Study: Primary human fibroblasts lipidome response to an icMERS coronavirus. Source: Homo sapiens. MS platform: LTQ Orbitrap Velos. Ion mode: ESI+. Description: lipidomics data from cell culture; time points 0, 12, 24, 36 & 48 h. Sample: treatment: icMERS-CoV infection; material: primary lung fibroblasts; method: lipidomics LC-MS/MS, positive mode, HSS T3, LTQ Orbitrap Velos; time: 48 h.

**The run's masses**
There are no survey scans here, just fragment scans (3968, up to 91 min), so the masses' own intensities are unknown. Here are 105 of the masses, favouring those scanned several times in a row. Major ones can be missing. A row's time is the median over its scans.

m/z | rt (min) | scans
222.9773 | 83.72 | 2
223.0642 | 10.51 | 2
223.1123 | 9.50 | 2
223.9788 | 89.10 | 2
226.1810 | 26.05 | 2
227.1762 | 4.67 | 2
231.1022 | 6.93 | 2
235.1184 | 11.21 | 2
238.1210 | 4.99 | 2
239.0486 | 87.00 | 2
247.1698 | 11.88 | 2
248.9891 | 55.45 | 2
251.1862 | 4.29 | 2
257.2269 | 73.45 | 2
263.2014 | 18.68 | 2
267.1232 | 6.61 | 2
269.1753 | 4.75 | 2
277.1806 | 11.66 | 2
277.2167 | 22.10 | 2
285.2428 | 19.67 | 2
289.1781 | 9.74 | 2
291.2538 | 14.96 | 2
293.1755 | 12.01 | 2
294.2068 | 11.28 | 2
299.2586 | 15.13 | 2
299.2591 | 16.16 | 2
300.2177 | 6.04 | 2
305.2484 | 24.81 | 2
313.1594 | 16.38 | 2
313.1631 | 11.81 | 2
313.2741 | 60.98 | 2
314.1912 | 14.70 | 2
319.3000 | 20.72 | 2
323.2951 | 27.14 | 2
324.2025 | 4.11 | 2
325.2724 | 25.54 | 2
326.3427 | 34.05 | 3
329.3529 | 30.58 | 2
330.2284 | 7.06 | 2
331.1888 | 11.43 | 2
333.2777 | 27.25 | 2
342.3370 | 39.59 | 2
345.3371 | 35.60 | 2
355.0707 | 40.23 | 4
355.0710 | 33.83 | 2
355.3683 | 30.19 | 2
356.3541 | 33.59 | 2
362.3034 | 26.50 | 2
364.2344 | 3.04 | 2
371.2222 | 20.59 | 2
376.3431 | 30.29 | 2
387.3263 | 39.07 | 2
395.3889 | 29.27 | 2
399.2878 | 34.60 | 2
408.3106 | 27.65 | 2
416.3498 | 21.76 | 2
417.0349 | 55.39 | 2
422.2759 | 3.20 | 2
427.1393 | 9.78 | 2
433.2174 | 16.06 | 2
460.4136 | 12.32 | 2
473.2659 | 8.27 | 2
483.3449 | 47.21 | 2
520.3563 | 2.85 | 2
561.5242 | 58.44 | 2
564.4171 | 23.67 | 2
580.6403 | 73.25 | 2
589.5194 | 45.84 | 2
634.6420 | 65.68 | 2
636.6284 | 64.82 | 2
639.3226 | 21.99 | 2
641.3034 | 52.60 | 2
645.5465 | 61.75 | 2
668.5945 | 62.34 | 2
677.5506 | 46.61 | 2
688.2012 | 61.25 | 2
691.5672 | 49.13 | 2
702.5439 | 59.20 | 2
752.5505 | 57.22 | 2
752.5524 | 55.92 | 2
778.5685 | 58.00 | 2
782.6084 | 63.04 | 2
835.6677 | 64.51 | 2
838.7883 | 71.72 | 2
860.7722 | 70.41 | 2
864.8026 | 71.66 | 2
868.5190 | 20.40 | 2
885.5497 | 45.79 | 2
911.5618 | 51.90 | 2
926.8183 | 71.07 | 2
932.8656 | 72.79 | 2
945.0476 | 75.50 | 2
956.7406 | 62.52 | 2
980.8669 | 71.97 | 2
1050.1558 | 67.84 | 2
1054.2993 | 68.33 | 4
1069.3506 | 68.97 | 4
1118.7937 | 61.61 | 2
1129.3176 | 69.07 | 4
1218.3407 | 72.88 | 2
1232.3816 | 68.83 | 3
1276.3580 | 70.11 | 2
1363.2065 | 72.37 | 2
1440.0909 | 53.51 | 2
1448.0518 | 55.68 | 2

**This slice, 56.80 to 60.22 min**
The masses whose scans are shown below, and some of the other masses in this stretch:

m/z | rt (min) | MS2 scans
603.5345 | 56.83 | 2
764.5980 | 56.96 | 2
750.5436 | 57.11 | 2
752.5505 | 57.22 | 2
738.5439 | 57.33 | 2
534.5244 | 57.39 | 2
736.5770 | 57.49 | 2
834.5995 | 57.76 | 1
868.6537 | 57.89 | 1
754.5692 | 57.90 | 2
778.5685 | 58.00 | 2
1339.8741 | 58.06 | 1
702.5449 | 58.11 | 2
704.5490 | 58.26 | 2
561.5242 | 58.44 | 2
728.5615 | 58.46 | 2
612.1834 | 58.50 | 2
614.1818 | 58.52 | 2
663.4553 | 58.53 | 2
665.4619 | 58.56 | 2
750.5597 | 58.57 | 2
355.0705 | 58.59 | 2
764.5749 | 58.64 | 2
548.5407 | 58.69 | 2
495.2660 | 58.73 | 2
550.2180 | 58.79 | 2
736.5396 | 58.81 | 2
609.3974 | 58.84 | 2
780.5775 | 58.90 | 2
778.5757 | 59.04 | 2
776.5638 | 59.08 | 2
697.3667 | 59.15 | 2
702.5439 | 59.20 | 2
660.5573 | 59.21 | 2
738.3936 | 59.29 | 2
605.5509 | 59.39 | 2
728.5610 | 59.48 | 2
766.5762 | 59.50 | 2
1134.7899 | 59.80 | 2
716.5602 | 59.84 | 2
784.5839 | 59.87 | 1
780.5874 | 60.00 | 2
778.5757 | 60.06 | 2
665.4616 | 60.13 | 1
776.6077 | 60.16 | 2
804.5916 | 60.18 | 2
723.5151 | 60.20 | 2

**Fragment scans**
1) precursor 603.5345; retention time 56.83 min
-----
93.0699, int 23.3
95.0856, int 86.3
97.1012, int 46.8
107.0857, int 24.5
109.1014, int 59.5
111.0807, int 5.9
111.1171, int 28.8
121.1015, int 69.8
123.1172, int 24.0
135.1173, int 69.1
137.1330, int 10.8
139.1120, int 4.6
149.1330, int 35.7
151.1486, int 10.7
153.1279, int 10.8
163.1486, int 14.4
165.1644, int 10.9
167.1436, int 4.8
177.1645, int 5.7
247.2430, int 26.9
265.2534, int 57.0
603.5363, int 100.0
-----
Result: C39H71O4+; most likely C39H72O5 as [M+H-H2O]+. No structure assigned. Likely class: Glycerolipids.
Fragment ions:
- 93.0699 = C7H9+
- 95.0856 = C7H11+
- 97.1012 = C7H13+
- 107.0857 = C8H11+
- 109.1014 = C8H13+
- 111.0807 = C7H11O+
- 111.1171 = C8H15+
- 121.1015 = C9H13+
- 123.1172 = C9H15+
- 135.1173 = C10H15+
- 137.1330 = C10H17+
- 139.1120 = C9H15O+
- 149.1330 = C11H17+
- 151.1486 = C11H19+
- 153.1279 = C10H17O+
- 163.1486 = C12H19+
- 165.1644 = C12H21+
- 167.1436 = C11H19O+
- 177.1645 = C13H21+
- 247.2430 = C18H31+
- 265.2534 = C18H33O+
- 603.5363 = C39H71O4+ (precursor)

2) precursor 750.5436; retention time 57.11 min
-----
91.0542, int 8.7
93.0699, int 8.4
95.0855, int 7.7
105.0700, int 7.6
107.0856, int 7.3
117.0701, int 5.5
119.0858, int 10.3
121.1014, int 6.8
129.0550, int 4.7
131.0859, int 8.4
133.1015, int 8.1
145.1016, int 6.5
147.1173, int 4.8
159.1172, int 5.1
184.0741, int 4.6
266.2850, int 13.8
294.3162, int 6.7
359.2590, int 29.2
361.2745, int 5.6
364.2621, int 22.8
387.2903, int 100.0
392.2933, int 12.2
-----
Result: Composition C43H77NO7P+; not identified further. Likely class: Glycerophospholipids.
Fragment ions:
- 91.0542 = C7H7+
- 93.0699 = C7H9+
- 95.0855 = C7H11+
- 105.0700 = C8H9+
- 107.0856 = C8H11+
- 117.0701 = C9H9+
- 119.0858 = C9H11+
- 121.1014 = C9H13+
- 129.0550 = C6H9O3+
- 131.0859 = C10H11+
- 133.1015 = C10H13+
- 145.1016 = C11H13+
- 147.1173 = C11H15+
- 159.1172 = C12H15+
- 184.0741 = C5H15NO4P+
- 266.2850 = C18H36N+
- 294.3162 = C20H40N+
- 359.2590 = C23H35O3+
- 361.2745 = C23H37O3+
- 364.2621 = C18H39NO4P+
- 387.2903 = C25H39O3+
- 392.2933 = C20H43NO4P+

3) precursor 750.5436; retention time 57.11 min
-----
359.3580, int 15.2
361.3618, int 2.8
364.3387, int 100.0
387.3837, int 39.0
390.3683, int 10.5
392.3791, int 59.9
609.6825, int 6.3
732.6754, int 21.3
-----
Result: Ion formula probably C43H77NO7P+. This scan alone may not settle the call. Some main peaks are unassigned, so the spectrum may be mixed.

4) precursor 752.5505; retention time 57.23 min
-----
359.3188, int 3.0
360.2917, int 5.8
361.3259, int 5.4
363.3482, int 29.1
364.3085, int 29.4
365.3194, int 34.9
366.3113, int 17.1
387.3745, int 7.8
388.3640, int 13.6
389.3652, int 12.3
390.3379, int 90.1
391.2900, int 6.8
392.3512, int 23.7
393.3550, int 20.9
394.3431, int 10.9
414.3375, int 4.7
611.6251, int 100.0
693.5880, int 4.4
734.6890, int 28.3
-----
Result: Ion formula probably C43H77NO7P+. The selected precursor is its M+2 isotope peak.

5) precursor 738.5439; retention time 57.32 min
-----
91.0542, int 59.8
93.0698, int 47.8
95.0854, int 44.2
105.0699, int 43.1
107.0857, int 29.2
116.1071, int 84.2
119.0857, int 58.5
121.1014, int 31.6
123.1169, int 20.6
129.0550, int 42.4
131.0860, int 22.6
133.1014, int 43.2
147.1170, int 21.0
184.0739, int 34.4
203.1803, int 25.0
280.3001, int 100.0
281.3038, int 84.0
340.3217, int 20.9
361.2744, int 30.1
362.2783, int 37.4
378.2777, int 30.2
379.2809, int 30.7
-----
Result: Composition C42H77NO7P+; not identified further.
Fragment ions:
- 91.0542 = C7H7+
- 93.0698 = C7H9+
- 95.0854 = C7H11+
- 105.0699 = C8H9+
- 107.0857 = C8H11+
- 116.1071 = C6H14NO+
- 119.0857 = C9H11+
- 121.1014 = C9H13+
- 123.1169 = C9H15+
- 129.0550 = C6H9O3+
- 131.0860 = C10H11+
- 133.1014 = C10H13+
- 147.1170 = C11H15+
- 184.0739 = C5H15NO4P+
- 203.1803 = C15H23+
- 280.3001 = C19H38N+
- 340.3217 = C21H42NO2+
- 361.2744 = C23H37O3+
- 378.2777 = C19H41NO4P+

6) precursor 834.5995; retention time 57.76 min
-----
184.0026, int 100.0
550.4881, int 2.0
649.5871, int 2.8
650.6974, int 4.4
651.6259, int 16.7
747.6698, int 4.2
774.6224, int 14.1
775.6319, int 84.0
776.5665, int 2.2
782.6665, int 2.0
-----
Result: Ion formula probably C48H85NO8P+. This scan alone may not settle the call.

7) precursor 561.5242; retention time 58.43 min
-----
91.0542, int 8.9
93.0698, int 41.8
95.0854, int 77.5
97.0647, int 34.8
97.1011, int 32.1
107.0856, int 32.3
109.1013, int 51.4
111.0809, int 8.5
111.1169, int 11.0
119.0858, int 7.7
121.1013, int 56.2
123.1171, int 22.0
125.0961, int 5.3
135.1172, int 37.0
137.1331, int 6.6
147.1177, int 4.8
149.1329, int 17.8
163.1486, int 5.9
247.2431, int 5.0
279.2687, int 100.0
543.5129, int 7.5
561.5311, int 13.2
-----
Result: Ion formula probably C37H69O3+.
Fragment ions:
- 91.0542 = C7H7+
- 93.0698 = C7H9+
- 95.0854 = C7H11+
- 97.0647 = C6H9O+
- 97.1011 = C7H13+
- 107.0856 = C8H11+
- 109.1013 = C8H13+
- 111.0809 = C7H11O+
- 111.1169 = C8H15+
- 119.0858 = C9H11+
- 121.1013 = C9H13+
- 123.1171 = C9H15+
- 125.0961 = C8H13O+
- 135.1172 = C10H15+
- 137.1331 = C10H17+
- 147.1177 = C11H15+
- 149.1329 = C11H17+
- 163.1486 = C12H19+
- 247.2431 = C18H31+
- 279.2687 = C19H35O+
- 543.5129 = C37H67O2+ (loss of H2O)
- 561.5311 = C37H69O3+ (precursor)

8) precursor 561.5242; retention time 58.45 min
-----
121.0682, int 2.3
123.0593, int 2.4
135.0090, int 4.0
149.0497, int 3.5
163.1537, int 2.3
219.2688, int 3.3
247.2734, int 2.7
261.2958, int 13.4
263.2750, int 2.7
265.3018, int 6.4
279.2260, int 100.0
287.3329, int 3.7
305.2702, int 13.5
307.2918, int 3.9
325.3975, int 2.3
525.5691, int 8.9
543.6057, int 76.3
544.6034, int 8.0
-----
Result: Ion formula probably C37H69O3+. This scan alone may not settle the call. Some main peaks are unassigned, so the spectrum may be mixed.

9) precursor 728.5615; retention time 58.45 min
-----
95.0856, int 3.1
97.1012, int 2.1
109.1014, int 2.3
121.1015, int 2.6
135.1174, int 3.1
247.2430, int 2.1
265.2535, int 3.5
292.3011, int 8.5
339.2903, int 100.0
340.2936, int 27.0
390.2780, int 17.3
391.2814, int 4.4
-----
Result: C41H79NO7P+; most likely C41H78NO7P as [M+H]+. No structure assigned. Likely class: Glycerophospholipids.
Fragment ions:
- 292.3011 = C20H38N+
- 339.2903 = C21H39O3+

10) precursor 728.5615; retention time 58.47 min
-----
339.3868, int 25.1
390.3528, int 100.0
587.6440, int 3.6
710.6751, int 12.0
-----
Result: Composition C41H79NO7P+; not identified further. This scan alone may not settle the call.

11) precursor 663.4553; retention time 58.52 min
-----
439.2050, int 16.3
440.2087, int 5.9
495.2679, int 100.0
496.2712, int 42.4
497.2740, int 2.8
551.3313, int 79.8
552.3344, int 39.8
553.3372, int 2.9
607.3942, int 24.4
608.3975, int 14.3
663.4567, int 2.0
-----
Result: [M+H]+, C42H63O4P, CC(C)(C)c1ccc(OP(=O)(Oc2ccc(C(C)(C)C)cc2C(C)(C)C)Oc2ccc(C(C)(C)C)cc2C(C)(C)C)c(C(C)(C)C)c1, Tris(2,4-di-tert-butylphenyl)phosphate [level 2].
Fragment ions:
- 439.2050 = C26H32O4P+
- 495.2679 = C30H40O4P+
- 551.3313 = C34H48O4P+
- 607.3942 = C38H56O4P+ (loss of C4H8)
- 608.3975 = C38H57O4P+•
- 663.4567 = C42H64O4P+ (precursor)

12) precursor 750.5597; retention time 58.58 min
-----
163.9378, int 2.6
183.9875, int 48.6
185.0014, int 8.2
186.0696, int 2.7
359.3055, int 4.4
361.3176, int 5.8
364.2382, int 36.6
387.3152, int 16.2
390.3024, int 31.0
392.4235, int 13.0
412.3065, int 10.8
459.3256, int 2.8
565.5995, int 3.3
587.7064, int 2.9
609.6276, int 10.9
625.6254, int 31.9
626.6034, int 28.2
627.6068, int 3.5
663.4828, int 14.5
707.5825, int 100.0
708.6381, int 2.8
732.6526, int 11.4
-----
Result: Candidate ion formulas, none certain: C40H82NO7P2+, score 0.09.

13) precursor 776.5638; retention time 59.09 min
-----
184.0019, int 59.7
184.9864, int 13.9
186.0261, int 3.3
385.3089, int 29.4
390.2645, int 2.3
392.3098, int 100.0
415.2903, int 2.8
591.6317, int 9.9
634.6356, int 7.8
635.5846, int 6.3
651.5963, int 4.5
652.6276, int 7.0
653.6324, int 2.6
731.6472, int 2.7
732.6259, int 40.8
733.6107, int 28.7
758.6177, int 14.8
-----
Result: Ion formula probably C45H79NO7P+. This scan alone may not settle the call.

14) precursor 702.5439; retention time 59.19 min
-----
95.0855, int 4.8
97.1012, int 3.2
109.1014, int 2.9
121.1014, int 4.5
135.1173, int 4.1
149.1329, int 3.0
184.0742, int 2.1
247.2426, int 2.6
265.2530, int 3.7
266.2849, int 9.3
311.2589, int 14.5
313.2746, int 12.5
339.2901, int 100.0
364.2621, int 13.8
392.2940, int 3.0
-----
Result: C39H77NO7P+; most likely C39H76NO7P as [M+H]+. No structure assigned. Likely class: Glycerophospholipids.
Fragment ions:
- 95.0855 = C7H11+
- 121.1014 = C9H13+
- 135.1173 = C10H15+
- 266.2849 = C18H36N+
- 311.2589 = C19H35O3+
- 313.2746 = C19H37O3+
- 339.2901 = C21H39O3+
- 364.2621 = C18H39NO4P+

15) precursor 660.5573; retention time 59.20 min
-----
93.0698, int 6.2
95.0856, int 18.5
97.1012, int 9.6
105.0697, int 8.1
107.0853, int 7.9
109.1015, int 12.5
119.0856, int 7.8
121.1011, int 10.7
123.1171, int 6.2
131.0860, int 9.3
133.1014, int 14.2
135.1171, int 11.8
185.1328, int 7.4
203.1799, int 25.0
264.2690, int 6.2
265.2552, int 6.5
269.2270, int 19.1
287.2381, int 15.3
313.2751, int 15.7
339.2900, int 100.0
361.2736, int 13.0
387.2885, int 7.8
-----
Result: Ion formula probably C41H74NO5+.
Fragment ions:
- 93.0698 = C7H9+
- 95.0856 = C7H11+
- 97.1012 = C7H13+
- 105.0697 = C8H9+
- 107.0853 = C8H11+
- 109.1015 = C8H13+
- 119.0856 = C9H11+
- 121.1011 = C9H13+
- 123.1171 = C9H15+
- 131.0860 = C10H11+
- 133.1014 = C10H13+
- 135.1171 = C10H15+
- 185.1328 = C14H17+
- 203.1799 = C15H23+
- 264.2690 = C18H34N+
- 269.2270 = C20H29+
- 287.2381 = C20H31O+
- 313.2751 = C19H37O3+
- 339.2900 = C21H39O3+
- 361.2736 = C23H37O3+
- 387.2885 = C25H39O3+

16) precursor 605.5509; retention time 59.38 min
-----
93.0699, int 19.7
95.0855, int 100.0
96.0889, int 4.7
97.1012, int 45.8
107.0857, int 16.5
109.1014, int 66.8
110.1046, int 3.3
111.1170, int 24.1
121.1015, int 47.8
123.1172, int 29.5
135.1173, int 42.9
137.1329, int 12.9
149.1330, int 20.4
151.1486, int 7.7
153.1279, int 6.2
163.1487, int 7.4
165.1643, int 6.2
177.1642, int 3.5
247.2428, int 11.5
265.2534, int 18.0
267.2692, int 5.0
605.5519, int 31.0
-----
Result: C39H73O4+; most likely C39H74O5 as [M+H-H2O]+. No structure assigned. Likely class: Glycerolipids.
Fragment ions:
- 93.0699 = C7H9+
- 95.0855 = C7H11+
- 97.1012 = C7H13+
- 107.0857 = C8H11+
- 109.1014 = C8H13+
- 111.1170 = C8H15+
- 121.1015 = C9H13+
- 123.1172 = C9H15+
- 135.1173 = C10H15+
- 137.1329 = C10H17+
- 149.1330 = C11H17+
- 151.1486 = C11H19+
- 153.1279 = C10H17O+
- 163.1487 = C12H19+
- 165.1643 = C12H21+
- 247.2428 = C18H31+
- 265.2534 = C18H33O+
- 267.2692 = C18H35O+
- 605.5519 = C39H73O4+ (precursor)

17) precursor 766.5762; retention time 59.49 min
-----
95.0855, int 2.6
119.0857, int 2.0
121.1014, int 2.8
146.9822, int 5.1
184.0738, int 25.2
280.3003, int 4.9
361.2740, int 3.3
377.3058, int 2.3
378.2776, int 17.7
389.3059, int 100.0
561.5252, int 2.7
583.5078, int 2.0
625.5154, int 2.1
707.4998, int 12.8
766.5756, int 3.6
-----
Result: Composition C44H81NO7P+; not identified further. Likely class: Glycerophospholipids.
Fragment ions:
- 184.0738 = C5H15NO4P+
- 280.3003 = C19H38N+
- 378.2776 = C19H41NO4P+
- 389.3059 = C25H41O3+
- 707.4998 = C41H72O7P+ (loss of C3H9N)
- 766.5756 = C44H81NO7P+ (precursor)

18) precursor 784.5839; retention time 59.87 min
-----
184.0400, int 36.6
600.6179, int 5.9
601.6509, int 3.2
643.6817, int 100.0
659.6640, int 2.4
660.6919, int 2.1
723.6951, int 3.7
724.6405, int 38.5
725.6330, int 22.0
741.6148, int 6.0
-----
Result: Ion formula probably C44H83NO8P+. This scan alone may not settle the call. Some main peaks are unassigned, so the spectrum may be mixed.

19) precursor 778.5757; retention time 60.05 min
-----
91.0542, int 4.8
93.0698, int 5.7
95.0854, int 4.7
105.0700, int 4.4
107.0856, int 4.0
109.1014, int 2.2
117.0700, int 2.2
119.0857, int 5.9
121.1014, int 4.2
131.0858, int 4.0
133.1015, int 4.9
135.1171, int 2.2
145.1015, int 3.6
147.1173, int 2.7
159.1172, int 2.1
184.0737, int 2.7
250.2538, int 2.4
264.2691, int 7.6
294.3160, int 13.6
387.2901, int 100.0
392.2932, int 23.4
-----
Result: Composition C45H81NO7P+; not identified further. Likely class: Glycerophospholipids.
Fragment ions:
- 91.0542 = C7H7+
- 93.0698 = C7H9+
- 95.0854 = C7H11+
- 105.0700 = C8H9+
- 119.0857 = C9H11+
- 121.1014 = C9H13+
- 133.1015 = C10H13+
- 264.2691 = C18H34N+
- 294.3160 = C20H40N+
- 387.2901 = C25H39O3+
- 392.2932 = C20H43NO4P+

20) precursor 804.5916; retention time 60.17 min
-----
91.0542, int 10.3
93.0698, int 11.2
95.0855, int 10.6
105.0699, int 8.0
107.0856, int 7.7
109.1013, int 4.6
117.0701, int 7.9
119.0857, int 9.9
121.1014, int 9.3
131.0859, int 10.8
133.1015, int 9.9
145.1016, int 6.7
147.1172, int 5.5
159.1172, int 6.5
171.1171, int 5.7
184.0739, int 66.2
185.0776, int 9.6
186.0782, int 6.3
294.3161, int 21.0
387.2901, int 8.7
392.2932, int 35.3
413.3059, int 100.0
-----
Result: Composition C47H83NO7P+; not identified further. Likely class: Glycerophospholipids.
Fragment ions:
- 91.0542 = C7H7+
- 93.0698 = C7H9+
- 95.0855 = C7H11+
- 105.0699 = C8H9+
- 107.0856 = C8H11+
- 109.1013 = C8H13+
- 117.0701 = C9H9+
- 119.0857 = C9H11+
- 121.1014 = C9H13+
- 131.0859 = C10H11+
- 133.1015 = C10H13+
- 145.1016 = C11H13+
- 147.1172 = C11H15+
- 159.1172 = C12H15+
- 171.1171 = C13H15+
- 184.0739 = C5H15NO4P+
- 294.3161 = C20H40N+
- 387.2901 = C25H39O3+
- 392.2932 = C20H43NO4P+
- 413.3059 = C27H41O3+

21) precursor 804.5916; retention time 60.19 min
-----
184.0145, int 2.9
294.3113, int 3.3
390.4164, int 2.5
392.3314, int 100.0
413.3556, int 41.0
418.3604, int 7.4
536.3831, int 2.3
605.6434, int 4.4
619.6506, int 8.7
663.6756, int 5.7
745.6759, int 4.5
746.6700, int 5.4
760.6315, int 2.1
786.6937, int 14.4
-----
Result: Composition C47H83NO7P+; not identified further. Likely class: Glycerophospholipids. This scan alone may not settle the call.

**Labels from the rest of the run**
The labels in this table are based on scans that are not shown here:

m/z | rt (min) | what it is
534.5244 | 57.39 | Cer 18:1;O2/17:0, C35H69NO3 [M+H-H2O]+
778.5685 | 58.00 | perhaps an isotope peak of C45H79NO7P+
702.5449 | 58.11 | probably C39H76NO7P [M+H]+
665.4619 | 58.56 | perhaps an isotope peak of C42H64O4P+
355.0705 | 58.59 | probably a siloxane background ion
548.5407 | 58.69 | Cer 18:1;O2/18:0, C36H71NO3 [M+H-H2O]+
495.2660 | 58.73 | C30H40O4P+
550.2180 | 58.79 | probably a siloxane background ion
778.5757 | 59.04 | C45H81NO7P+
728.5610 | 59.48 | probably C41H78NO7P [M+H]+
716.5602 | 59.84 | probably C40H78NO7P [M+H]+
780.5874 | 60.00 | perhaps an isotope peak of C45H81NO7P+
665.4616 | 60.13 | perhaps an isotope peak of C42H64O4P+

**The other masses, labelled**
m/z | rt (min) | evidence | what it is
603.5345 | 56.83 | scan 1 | probably C39H72O5 [M+H-H2O]+
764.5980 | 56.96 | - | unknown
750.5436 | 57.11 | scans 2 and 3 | C43H77NO7P+
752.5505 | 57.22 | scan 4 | perhaps an isotope peak of C43H77NO7P+
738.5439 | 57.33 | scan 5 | C42H77NO7P+
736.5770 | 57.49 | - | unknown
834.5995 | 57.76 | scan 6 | tentatively C48H85NO8P+
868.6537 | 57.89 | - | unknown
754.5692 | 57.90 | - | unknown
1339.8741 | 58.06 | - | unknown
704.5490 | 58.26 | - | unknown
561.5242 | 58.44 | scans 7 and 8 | tentatively C37H69O3+
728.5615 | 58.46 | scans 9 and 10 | probably C41H78NO7P [M+H]+
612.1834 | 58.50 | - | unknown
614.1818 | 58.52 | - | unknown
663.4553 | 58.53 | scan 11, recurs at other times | putatively Tris(2,4-di-tert-butylphenyl)phosphate, C42H63O4P [M+H]+, usually a lab contaminant (perhaps background, or a peak's tail)
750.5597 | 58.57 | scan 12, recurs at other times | unknown (perhaps background, or a peak's tail)
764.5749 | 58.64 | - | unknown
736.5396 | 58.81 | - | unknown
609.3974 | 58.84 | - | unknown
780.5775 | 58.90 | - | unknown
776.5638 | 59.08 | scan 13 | tentatively C45H79NO7P+
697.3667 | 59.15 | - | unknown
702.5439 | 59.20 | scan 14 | probably C39H76NO7P [M+H]+
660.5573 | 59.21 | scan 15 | tentatively C41H74NO5+
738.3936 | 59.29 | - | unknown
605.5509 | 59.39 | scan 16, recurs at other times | probably C39H74O5 [M+H-H2O]+ (perhaps background, or a peak's tail)
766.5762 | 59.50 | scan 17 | C44H81NO7P+
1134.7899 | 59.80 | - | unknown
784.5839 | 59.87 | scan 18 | tentatively C44H83NO8P+ (the spectrum may be mixed)
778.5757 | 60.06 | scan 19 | C45H81NO7P+
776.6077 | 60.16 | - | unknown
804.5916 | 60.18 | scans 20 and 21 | C47H83NO7P+
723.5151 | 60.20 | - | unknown